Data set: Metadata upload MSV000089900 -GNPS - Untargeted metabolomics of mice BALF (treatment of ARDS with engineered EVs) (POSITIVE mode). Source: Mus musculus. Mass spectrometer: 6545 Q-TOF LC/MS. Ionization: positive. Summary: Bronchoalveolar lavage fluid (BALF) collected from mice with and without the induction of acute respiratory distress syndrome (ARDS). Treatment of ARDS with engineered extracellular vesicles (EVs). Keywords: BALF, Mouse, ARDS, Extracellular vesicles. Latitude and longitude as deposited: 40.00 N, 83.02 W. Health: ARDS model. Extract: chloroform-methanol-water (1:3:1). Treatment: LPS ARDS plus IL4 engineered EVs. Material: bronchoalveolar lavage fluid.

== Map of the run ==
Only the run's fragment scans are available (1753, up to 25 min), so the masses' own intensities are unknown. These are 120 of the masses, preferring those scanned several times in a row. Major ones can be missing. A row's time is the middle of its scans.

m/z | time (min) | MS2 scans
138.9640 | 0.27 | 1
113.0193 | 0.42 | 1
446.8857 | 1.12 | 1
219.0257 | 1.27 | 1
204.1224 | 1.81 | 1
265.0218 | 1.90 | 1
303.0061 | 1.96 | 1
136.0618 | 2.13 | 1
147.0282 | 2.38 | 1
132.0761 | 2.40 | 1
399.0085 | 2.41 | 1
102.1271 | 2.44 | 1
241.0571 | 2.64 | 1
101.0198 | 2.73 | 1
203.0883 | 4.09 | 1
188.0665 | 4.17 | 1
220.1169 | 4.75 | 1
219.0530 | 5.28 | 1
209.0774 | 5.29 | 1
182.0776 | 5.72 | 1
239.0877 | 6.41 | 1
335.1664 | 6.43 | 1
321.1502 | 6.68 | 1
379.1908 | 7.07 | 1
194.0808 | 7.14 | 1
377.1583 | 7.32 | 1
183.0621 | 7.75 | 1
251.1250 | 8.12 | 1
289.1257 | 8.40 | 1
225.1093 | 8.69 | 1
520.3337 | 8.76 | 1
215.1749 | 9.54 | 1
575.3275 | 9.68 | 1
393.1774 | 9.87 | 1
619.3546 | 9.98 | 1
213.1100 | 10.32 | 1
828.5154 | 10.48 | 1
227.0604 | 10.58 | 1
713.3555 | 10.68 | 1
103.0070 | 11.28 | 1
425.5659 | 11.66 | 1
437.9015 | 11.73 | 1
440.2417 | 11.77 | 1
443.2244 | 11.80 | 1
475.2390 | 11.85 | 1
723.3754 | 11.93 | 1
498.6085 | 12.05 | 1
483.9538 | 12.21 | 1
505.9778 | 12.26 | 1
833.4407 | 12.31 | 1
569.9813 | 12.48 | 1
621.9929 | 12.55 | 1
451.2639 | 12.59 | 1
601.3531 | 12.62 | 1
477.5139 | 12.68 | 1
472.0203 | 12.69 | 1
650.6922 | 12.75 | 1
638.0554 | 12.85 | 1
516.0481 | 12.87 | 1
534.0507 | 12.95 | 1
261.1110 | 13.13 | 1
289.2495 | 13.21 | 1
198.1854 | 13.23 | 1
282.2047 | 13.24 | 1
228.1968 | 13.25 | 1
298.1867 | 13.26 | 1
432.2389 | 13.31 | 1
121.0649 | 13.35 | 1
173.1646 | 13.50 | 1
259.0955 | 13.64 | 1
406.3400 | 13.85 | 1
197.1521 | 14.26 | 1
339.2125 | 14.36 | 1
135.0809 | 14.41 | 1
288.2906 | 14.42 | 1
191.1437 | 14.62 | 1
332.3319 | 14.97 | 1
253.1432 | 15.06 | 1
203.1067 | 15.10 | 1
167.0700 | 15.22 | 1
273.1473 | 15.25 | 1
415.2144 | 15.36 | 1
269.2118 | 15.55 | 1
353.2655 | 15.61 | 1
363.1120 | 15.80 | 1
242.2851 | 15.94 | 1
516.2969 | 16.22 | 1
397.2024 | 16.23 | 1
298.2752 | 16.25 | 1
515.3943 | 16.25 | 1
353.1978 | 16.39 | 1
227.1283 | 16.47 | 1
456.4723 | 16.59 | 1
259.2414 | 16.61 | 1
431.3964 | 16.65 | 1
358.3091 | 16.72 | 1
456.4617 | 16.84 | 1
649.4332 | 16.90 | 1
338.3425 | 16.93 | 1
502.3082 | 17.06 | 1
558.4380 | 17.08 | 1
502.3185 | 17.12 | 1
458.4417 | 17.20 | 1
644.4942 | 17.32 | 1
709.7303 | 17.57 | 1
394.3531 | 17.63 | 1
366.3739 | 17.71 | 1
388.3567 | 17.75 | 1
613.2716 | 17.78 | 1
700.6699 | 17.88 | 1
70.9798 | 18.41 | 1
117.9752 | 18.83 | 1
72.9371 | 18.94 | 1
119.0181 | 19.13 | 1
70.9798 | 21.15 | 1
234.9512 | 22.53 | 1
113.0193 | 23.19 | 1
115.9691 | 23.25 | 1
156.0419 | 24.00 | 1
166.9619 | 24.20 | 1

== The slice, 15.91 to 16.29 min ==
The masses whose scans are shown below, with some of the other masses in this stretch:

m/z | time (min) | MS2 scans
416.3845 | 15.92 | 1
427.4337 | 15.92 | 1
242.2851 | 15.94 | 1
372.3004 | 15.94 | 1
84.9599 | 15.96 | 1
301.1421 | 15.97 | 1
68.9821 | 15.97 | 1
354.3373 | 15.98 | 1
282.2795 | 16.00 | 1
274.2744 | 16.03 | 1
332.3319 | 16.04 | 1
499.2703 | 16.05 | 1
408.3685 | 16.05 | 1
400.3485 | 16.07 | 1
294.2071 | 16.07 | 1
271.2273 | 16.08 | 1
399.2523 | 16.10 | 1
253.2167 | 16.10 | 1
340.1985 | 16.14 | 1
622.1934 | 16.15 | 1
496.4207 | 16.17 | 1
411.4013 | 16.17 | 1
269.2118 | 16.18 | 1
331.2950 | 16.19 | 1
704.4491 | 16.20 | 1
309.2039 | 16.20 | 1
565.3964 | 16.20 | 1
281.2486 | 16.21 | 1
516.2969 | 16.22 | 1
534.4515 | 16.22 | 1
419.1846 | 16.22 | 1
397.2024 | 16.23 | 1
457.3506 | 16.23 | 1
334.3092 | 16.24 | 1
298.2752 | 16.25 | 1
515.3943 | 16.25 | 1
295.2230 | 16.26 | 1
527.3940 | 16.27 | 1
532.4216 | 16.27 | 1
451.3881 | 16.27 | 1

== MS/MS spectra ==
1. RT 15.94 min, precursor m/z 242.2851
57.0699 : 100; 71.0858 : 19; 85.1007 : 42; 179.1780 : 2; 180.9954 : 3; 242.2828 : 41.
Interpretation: Composition C16H36N+; not identified further.
Annotated peaks: 242.2828 = precursor | 85.1007 = C6H13+ | 71.0858 = C5H11+ | 57.0699 = C4H9+

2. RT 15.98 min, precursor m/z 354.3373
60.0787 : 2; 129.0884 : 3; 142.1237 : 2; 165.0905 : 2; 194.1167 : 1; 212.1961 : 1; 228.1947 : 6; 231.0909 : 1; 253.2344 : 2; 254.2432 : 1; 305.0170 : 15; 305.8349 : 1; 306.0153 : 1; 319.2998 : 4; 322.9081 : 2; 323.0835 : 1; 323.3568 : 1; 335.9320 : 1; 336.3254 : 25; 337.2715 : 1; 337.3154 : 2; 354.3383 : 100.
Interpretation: Ion formula probably C22H44NO2+.
Annotated peaks: 354.3383 = precursor | 336.3254 = C22H42NO+ loss of H2O | 319.2998 = C22H39O+ loss of H2O + NH3 | 228.1947 = C13H26NO2+ | 142.1237 = C8H16NO+

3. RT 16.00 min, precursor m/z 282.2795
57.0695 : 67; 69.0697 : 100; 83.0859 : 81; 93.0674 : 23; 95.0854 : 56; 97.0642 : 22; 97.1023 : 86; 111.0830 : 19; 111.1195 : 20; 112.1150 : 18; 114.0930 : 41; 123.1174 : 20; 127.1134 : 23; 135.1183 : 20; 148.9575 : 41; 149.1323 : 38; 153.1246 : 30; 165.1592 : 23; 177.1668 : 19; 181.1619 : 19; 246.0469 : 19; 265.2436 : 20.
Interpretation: Composition C18H36NO+; not identified further.
Annotated peaks: 149.1323 = C11H17+ | 135.1183 = C10H15+ | 123.1174 = C9H15+ | 97.1023 = C7H13+ | 97.0642 = C6H9O+ | 95.0854 = C7H11+ | 83.0859 = C6H11+ | 69.0697 = C5H9+ | 57.0695 = C4H9+

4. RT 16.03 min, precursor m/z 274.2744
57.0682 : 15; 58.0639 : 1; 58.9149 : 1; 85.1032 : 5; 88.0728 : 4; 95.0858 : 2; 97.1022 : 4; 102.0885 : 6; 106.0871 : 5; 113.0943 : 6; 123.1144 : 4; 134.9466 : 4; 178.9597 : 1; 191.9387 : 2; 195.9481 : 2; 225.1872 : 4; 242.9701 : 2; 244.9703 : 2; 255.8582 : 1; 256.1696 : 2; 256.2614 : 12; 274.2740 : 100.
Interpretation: [M+H]+ of C16H35NO2; a weak lead is Lauryldiethanolamine, CCCCCCCCCCCCN(CCO)CCO or something close to it.
Annotated peaks: 274.2740 = precursor | 256.2614 = C16H34NO+ loss of H2O | 113.0943 = C7H13O+ | 106.0871 = C4H12NO2+ | 97.1022 = C7H13+ | 95.0858 = C7H11+ | 58.0639 = C3H8N+ | 57.0682 = C4H9+

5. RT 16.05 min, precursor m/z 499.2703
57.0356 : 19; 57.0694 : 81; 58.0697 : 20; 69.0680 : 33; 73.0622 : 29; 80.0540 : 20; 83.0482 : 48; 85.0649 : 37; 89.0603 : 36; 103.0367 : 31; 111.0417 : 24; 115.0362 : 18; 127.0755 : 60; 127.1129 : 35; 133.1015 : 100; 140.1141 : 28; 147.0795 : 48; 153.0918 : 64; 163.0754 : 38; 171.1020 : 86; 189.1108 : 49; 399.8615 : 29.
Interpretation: Unassigned.

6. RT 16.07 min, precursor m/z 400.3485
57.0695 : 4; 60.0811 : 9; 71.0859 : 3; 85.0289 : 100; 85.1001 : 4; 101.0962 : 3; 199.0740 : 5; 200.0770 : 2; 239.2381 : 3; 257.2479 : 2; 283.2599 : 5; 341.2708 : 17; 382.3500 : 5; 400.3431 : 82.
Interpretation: Not annotated.

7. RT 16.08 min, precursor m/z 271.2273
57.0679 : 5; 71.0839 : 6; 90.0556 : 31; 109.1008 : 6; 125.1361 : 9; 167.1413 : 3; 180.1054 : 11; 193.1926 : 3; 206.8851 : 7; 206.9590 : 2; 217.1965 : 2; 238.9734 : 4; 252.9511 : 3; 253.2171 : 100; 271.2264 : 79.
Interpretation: C16H31O3+; most likely C16H30O3 as [M+H]+. No structure assigned. A better scan would help confirm this.
Annotated peaks: 271.2264 = precursor | 253.2171 = C16H29O2+ loss of H2O | 109.1008 = C8H13+ | 71.0839 = C5H11+ | 57.0679 = C4H9+

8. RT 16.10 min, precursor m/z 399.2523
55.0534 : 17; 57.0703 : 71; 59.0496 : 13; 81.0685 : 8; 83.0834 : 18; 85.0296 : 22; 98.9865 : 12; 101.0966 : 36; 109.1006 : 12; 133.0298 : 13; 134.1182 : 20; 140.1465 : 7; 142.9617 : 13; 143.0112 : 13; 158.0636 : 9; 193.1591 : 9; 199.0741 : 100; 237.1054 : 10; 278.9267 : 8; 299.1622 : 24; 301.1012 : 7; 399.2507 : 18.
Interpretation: C18H39O7P, seen as [M+H]+; assigned to Tri(butoxyethyl)phosphate, CCCCOCCOP(=O)(OCCOCCCC)OCCOCCCC. Class: Organic phosphoric acids and derivatives.
Annotated peaks: 399.2507 = precursor | 299.1622 = C12H28O6P+ (*OP(=O)(OCCOCCCC)OCCOCCCC) | 193.1591 = C13H21O+ | 133.0298 = C8H5O2+ | 109.1006 = C8H13+ | 101.0966 = C6H13O+ (*CCOCCCC) | 85.0296 = C4H5O2+ | 83.0834 = C6H11+ | 81.0685 = C6H9+ | 59.0496 = C3H7O+ | 57.0703 = C4H9+ (*CCCC) | 55.0534 = C4H7+
Ranked candidates for C18H39O7P [M+H]+: 90% Tri(butoxyethyl)phosphate, CCCCOCCOP(=O)(OCCOCCCC)OCCOCCCC | 10% not listed

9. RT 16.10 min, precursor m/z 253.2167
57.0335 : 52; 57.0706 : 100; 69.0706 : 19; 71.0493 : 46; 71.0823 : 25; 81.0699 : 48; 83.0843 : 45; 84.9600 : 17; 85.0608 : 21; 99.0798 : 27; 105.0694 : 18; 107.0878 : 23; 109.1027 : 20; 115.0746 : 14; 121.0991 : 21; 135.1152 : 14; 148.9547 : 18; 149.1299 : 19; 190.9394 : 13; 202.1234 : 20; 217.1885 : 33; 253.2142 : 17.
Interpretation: Ion formula probably C16H29O2+.
Annotated peaks: 253.2142 = precursor | 135.1152 = C10H15+ | 121.0991 = C9H13+ | 115.0746 = C6H11O2+ | 109.1027 = C8H13+ | 105.0694 = C8H9+ | 99.0798 = C6H11O+ | 83.0843 = C6H11+ | 81.0699 = C6H9+ | 71.0493 = C4H7O+ | 69.0706 = C5H9+ | 57.0706 = C4H9+ | 57.0335 = C3H5O+

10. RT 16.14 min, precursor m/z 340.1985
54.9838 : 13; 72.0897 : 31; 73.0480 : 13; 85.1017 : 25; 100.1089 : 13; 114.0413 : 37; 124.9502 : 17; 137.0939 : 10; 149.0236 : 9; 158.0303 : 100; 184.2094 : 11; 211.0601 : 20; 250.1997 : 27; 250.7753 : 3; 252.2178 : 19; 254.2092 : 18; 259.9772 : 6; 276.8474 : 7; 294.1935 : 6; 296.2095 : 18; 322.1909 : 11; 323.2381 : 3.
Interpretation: Precursor loses H2O to 322.1909, CO2 to 296.2095.

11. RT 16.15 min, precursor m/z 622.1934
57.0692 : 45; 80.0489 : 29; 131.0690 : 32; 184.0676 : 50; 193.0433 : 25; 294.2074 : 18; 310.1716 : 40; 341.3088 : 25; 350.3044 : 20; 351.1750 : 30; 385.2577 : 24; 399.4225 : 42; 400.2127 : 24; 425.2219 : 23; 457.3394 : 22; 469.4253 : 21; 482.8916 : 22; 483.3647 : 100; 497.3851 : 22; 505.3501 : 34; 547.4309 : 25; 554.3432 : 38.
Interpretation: No annotation.

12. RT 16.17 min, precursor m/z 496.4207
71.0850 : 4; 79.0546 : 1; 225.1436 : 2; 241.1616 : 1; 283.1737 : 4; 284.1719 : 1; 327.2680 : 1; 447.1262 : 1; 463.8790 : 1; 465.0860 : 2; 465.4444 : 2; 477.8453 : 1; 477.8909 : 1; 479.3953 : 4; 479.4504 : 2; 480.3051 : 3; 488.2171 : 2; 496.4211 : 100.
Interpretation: Ion formula probably C26H58NO7+. A better scan would help confirm this.

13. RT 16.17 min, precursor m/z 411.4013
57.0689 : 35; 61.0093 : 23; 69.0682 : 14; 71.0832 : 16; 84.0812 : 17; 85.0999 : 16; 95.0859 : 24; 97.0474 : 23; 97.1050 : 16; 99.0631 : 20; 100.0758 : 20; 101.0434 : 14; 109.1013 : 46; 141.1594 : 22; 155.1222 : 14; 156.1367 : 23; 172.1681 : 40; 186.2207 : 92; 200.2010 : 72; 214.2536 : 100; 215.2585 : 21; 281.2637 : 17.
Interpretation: Unassigned.

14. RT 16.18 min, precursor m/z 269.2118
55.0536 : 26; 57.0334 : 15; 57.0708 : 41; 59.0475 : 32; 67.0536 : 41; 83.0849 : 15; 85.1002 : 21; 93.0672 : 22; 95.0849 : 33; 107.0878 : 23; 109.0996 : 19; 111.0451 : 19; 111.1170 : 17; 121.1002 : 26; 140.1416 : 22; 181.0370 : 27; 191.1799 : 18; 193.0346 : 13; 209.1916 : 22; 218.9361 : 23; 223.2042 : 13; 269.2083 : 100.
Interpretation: Ion formula probably C16H29O3+.
Annotated peaks: 269.2083 = precursor | 223.2042 = C15H27O+ loss of CH2O2 | 209.1916 = C14H25O+ loss of C2H4O2 | 191.1799 = C14H23+ loss of C2H6O3 | 121.1002 = C9H13+ | 111.1170 = C8H15+ | 111.0451 = C6H7O2+ | 109.0996 = C8H13+ | 95.0849 = C7H11+ | 85.1002 = C6H13+ | 83.0849 = C6H11+ | 67.0536 = C5H7+ | 59.0475 = C3H7O+ | 57.0708 = C4H9+ | 57.0334 = C3H5O+ | 55.0536 = C4H7+

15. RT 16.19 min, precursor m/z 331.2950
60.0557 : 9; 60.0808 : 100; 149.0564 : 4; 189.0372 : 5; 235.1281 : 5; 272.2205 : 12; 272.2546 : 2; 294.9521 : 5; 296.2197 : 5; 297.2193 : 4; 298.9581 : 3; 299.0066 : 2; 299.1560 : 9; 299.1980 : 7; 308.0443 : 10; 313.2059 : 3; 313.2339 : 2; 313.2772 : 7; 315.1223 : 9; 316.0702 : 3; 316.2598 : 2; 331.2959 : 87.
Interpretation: Precursor loses C3H9N to 272.2205.

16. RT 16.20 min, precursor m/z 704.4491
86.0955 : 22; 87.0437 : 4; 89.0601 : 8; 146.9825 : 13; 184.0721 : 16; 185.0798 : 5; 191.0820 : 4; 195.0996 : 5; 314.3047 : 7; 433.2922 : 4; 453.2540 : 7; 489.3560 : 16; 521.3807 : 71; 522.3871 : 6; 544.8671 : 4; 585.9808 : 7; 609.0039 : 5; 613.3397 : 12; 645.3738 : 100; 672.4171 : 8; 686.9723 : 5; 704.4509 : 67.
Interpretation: Likely the lipid PS 30:2 (C36H66NO10P, [M+H]+). A better scan would help confirm this.
Annotated peaks: 704.4509 = precursor | 672.4171 = C35H63NO9P+ loss of CH4O | 645.3738 = C33H58O10P+ loss of C3H9N | 521.3807 = C31H53O6+ | 489.3560 = C30H49O5+ | 433.2922 = C26H41O5+ | 314.3047 = C19H40NO2+ | 195.0996 = C11H15O3+ | 191.0820 = C8H16O3P+ | 185.0798 = C9H13O4+ | 184.0721 = C5H15NO4P+ | 146.9825 = C4H4O4P+ | 87.0437 = C4H7O2+ | 86.0955 = C5H12N+

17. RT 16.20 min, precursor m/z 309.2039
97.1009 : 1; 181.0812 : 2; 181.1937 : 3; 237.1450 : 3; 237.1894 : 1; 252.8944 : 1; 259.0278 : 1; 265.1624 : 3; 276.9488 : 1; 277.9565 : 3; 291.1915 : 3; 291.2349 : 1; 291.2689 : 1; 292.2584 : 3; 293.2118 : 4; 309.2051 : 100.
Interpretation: Ion formula probably C16H30NaO4+. A better scan would help confirm this.

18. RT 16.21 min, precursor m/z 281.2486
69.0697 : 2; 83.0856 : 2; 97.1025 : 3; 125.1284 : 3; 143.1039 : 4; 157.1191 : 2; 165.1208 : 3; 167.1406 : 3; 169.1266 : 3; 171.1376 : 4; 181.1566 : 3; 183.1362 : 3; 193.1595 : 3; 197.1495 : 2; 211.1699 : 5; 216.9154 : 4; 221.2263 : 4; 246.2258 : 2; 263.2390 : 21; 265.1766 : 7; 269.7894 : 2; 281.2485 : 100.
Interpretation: Tentatively the lipid FA 18:2 (C18H32O2, [M+H]+).
Annotated peaks: 281.2485 = precursor | 263.2390 = C18H31O+ loss of H2O | 221.2263 = C16H29+ loss of C2H4O2 | 211.1699 = C13H23O2+ loss of C5H10 | 193.1595 = C13H21O+ loss of C5H12O | 183.1362 = C11H19O2+ loss of C7H14 | 181.1566 = C12H21O+ | 171.1376 = C10H19O2+ | 97.1025 = C7H13+ | 83.0856 = C6H11+ | 69.0697 = C5H9+

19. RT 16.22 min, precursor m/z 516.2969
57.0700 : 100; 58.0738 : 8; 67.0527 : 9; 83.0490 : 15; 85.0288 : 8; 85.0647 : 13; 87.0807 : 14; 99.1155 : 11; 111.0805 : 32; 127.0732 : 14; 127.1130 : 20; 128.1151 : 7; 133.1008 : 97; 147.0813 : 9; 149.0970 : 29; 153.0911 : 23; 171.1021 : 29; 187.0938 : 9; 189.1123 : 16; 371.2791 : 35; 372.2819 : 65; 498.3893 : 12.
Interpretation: C29H42NO7+; most likely C29H38O7 as [M+NH4]+. No structure assigned. A better scan would help confirm this.
Annotated peaks: 189.1123 = C9H17O4+ | 187.0938 = C9H15O4+ | 171.1021 = C9H15O3+ | 153.0911 = C9H13O2+ | 149.0970 = C10H13O+ | 147.0813 = C10H11O+ | 133.1008 = C10H13+ | 127.1130 = C8H15O+ | 127.0732 = C7H11O2+ | 111.0805 = C7H11O+ | 99.1155 = C7H15+ | 87.0807 = C5H11O+ | 85.0647 = C5H9O+ | 85.0288 = C4H5O2+ | 83.0490 = C5H7O+ | 67.0527 = C5H7+ | 57.0700 = C4H9+

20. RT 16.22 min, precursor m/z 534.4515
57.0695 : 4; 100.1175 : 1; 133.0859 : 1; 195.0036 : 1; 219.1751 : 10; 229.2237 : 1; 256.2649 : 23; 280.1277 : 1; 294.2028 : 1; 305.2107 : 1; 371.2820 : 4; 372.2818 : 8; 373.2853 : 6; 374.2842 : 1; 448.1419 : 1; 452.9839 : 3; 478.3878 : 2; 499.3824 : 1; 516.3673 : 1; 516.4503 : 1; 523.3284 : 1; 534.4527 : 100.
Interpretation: Ion formula probably C33H60NO4+. Class: Fatty Acyls. A better scan would help confirm this.
Annotated peaks: 534.4527 = precursor | 478.3878 = C29H52NO4+ loss of C4H8 | 305.2107 = C19H29O3+ | 294.2028 = C17H28NO3+ | 256.2649 = C16H34NO+ | 219.1751 = C15H23O+ | 57.0695 = C4H9+

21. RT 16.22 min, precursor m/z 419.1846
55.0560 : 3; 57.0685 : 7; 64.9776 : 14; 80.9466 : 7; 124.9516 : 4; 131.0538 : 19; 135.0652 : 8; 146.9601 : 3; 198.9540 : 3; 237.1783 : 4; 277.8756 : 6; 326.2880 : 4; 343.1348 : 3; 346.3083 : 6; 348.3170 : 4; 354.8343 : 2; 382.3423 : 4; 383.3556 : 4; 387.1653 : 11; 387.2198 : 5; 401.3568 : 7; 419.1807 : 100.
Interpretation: Ion formula probably C24H28NaO5+. This ion alone may not settle the call.

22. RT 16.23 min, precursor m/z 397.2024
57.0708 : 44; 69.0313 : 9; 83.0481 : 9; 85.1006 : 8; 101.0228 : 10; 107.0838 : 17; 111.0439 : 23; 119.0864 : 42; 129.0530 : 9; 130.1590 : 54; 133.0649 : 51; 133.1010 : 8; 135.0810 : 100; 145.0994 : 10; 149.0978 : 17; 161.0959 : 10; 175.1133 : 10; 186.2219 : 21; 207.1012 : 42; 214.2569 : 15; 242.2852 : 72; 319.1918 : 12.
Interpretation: Ion formula probably C24H29O5+. A better scan would help confirm this.
Annotated peaks: 207.1012 = C12H15O3+ | 175.1133 = C12H15O+ | 161.0959 = C11H13O+ | 145.0994 = C11H13+ | 135.0810 = C9H11O+ | 133.1010 = C10H13+ | 133.0649 = C9H9O+ | 129.0530 = C6H9O3+ | 119.0864 = C9H11+ | 111.0439 = C6H7O2+ | 107.0838 = C8H11+ | 101.0228 = C4H5O3+ | 85.1006 = C6H13+ | 83.0481 = C5H7O+ | 57.0708 = C4H9+

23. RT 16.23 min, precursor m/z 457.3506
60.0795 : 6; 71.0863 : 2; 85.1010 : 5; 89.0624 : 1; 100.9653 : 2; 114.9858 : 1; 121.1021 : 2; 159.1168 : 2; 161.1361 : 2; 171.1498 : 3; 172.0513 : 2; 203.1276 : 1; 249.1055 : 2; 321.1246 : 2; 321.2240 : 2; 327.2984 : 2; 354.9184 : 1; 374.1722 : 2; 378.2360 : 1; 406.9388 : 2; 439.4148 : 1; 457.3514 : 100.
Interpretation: Ion formula probably C24H50NaO6+. This ion alone may not settle the call.

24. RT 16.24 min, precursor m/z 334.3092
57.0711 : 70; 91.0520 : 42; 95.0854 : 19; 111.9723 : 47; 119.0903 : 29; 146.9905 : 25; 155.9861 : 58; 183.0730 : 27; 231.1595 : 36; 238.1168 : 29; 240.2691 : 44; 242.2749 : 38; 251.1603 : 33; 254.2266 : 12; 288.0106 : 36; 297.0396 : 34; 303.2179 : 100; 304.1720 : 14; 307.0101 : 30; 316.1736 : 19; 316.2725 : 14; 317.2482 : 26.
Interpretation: Ion formula probably C20H41NNaO+. This ion alone may not settle the call.

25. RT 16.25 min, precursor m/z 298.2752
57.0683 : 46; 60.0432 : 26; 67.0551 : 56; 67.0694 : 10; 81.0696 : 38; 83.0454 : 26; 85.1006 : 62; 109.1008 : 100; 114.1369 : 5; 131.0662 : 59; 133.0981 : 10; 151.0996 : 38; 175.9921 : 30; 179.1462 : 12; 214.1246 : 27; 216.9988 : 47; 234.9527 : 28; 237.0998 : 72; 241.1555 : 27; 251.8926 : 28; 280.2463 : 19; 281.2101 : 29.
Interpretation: C18H36NO2+; most likely C18H35NO2 as [M+H]+. No structure assigned.

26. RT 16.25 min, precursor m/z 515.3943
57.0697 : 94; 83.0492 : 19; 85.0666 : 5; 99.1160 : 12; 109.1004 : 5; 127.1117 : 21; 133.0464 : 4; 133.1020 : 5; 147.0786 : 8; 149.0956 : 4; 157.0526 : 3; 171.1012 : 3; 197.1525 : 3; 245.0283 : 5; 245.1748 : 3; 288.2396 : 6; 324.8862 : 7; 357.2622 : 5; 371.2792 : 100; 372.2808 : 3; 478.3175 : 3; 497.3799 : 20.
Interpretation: [M+H]+ of C29H54O7; a weak lead is CCCCC(CC)C(=O)OCC(CO)(COC(=O)C(CC)CCCC)COC(=O)C(CC)CCCC or something close to it. Class: Fatty Acyls.
Annotated peaks: 497.3799 = C29H53O6+ loss of H2O | 371.2792 = C21H39O5+ | 357.2622 = C20H37O5+ | 147.0786 = C10H11O+ | 133.1020 = C10H13+ | 127.1117 = C8H15O+ | 109.1004 = C8H13+ | 99.1160 = C7H15+ | 83.0492 = C5H7O+ | 57.0697 = C4H9+
Ranked candidates for C29H54O7 [M+H]+: 23% CCCCC(CC)C(=O)OCC(CO)(COC(=O)C(CC)CCCC)COC(=O)C(CC)CCCC | 8% CCCC(CCC)C(=O)OCC(CO)(COC(=O)C(CCC)CCC)COC(=O)C(CCC)CCC (in silico) | 69% not listed

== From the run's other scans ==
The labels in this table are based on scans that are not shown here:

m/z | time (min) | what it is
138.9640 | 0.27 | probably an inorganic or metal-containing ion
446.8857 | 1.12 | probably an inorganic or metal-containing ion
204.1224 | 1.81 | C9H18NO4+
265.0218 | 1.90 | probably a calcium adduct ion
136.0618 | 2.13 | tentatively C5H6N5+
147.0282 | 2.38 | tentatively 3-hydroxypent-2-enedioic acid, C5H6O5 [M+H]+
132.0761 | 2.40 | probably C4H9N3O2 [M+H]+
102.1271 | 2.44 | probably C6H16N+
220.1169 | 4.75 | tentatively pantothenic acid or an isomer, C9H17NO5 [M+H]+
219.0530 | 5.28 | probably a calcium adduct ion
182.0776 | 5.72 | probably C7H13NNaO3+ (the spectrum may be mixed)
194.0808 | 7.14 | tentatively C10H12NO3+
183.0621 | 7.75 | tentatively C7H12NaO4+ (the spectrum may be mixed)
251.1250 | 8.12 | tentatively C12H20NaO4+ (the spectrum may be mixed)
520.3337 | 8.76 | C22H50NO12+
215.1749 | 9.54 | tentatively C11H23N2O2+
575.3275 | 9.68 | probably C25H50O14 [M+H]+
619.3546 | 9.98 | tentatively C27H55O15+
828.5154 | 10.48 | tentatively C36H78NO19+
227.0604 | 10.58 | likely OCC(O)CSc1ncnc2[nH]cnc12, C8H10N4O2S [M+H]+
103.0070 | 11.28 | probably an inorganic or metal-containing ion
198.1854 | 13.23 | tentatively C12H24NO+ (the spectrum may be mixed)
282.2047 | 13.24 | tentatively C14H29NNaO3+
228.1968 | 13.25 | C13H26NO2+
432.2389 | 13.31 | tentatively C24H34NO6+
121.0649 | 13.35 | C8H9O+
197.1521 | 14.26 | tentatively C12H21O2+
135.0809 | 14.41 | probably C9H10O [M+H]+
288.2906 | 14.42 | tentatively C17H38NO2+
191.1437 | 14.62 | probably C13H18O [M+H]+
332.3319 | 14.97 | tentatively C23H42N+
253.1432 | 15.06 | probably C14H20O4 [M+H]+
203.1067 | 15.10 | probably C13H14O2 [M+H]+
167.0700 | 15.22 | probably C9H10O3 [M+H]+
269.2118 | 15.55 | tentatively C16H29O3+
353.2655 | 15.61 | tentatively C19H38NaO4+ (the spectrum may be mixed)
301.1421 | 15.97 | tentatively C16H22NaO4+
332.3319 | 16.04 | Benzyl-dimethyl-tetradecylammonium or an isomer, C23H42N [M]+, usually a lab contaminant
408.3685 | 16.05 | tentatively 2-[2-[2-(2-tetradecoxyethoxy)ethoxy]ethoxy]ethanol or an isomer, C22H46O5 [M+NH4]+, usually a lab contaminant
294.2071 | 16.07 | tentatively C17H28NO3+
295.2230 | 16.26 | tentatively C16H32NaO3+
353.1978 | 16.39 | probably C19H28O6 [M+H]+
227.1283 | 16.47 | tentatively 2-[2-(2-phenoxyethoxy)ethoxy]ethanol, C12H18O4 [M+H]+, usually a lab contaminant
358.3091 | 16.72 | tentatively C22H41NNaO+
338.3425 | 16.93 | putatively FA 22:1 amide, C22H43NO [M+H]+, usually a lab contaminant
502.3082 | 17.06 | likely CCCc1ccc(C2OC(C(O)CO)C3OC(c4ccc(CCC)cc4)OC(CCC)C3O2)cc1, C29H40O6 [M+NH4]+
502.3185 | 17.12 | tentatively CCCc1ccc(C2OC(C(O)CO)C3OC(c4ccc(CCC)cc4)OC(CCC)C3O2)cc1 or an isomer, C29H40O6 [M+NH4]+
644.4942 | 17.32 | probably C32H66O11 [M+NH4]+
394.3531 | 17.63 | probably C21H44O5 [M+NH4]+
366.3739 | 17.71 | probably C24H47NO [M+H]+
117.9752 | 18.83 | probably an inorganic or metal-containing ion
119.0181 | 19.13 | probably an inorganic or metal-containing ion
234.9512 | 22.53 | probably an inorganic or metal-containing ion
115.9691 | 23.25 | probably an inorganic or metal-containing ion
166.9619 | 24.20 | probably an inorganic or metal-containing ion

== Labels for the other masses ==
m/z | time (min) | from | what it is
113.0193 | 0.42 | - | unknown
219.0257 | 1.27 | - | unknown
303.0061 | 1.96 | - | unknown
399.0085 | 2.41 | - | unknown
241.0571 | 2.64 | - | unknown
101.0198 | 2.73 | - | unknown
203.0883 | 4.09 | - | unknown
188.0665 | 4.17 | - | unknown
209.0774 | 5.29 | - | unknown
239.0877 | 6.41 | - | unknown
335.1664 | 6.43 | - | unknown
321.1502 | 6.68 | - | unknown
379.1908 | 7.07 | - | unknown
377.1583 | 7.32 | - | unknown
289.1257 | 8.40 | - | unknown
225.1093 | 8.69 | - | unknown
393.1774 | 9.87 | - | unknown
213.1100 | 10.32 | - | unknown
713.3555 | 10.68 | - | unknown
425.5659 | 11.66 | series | likely a PEG-type polymer or detergent, in a series 44.026 Da apart in neutral mass
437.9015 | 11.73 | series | likely a PEG-type polymer or detergent, in a series 44.026 Da apart in neutral mass
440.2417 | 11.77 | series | likely a PEG-type polymer or detergent, in a series 44.026 Da apart in neutral mass
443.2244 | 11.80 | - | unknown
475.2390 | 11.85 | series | likely a PEG-type polymer or detergent, in a series 44.026 Da apart in neutral mass
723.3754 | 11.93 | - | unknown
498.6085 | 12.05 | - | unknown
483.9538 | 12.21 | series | likely a PEG-type polymer or detergent, in a series 44.026 Da apart in neutral mass
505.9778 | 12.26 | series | likely a PEG-type polymer or detergent, in a series 44.026 Da apart in neutral mass
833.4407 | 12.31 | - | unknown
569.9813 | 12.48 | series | likely a PEG-type polymer or detergent, in a series 44.026 Da apart in neutral mass
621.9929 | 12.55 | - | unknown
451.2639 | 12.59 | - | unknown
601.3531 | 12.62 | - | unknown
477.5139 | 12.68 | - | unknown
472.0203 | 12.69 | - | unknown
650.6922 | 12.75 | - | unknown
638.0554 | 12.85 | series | likely a PEG-type polymer or detergent, in a series 44.026 Da apart in neutral mass
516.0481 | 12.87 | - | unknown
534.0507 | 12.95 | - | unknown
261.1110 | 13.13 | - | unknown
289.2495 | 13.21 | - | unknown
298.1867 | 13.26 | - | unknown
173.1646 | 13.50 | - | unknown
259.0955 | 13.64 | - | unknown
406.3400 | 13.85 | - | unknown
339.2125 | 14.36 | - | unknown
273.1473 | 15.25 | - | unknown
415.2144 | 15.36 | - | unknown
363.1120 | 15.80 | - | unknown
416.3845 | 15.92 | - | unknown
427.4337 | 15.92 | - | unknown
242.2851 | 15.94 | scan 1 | C16H36N+
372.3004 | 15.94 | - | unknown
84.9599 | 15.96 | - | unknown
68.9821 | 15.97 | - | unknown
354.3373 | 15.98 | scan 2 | tentatively C22H44NO2+
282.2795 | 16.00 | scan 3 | C18H36NO+
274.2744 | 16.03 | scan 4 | tentatively Lauryldiethanolamine or an isomer, C16H35NO2 [M+H]+, usually a lab contaminant
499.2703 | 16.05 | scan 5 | unknown
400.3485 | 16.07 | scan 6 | unknown
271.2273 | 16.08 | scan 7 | probably C16H30O3 [M+H]+
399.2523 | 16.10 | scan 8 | Tri(butoxyethyl)phosphate, C18H39O7P [M+H]+, usually a lab contaminant
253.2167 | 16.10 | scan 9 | tentatively C16H29O2+
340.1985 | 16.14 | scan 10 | unknown
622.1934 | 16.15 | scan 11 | unknown
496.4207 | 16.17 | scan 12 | tentatively C26H58NO7+
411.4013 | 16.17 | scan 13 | unknown
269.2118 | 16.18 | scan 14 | tentatively C16H29O3+
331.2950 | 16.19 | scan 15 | unknown
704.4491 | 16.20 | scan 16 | likely PS 30:2, C36H66NO10P [M+H]+
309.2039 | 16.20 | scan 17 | tentatively C16H30NaO4+
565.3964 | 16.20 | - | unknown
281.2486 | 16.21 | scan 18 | tentatively FA 18:2, C18H32O2 [M+H]+
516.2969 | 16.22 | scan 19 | probably C29H38O7 [M+NH4]+
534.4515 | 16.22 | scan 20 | tentatively C33H60NO4+
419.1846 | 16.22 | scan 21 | tentatively C24H28NaO5+
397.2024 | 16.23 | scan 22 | tentatively C24H29O5+
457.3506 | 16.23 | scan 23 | tentatively C24H50NaO6+
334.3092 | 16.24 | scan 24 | tentatively C20H41NNaO+
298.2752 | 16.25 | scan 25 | probably C18H35NO2 [M+H]+
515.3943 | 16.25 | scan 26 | tentatively CCCCC(CC)C(=O)OCC(CO)(COC(=O)C(CC)CCCC)COC(=O)C(CC)CCCC or an isomer, C29H54O7 [M+H]+, usually a lab contaminant
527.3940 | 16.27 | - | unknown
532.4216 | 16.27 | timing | probably [M+NH4]+ of the molecule that gives 515.3943 (C29H54O7), usually a lab contaminant
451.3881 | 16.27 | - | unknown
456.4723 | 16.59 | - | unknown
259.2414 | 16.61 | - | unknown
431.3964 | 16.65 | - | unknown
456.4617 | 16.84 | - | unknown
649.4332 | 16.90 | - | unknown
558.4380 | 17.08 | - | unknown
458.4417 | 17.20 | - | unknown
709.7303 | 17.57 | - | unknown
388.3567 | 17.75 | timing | probably [M+Na]+ of the molecule that gives 366.3739 (C24H47NO)
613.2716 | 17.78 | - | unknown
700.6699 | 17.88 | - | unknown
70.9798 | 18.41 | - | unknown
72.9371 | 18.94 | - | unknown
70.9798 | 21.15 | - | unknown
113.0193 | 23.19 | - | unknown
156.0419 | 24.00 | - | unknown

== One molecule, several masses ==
- At 16.25 min, 2 masses probably come from one molecule, tentatively CCCCC(CC)C(=O)OCC(CO)(COC(=O)C(CC)CCCC)COC(=O)C(CC)CCCC or an isomer (C29H54O7), usually a lab contaminant: 515.3943 [M+H]+ and 532.4216 [M+NH4]+.
- At 17.71 min, 2 masses probably come from one molecule, C24H47NO: 366.3739 [M+H]+ and 388.3567 [M+Na]+.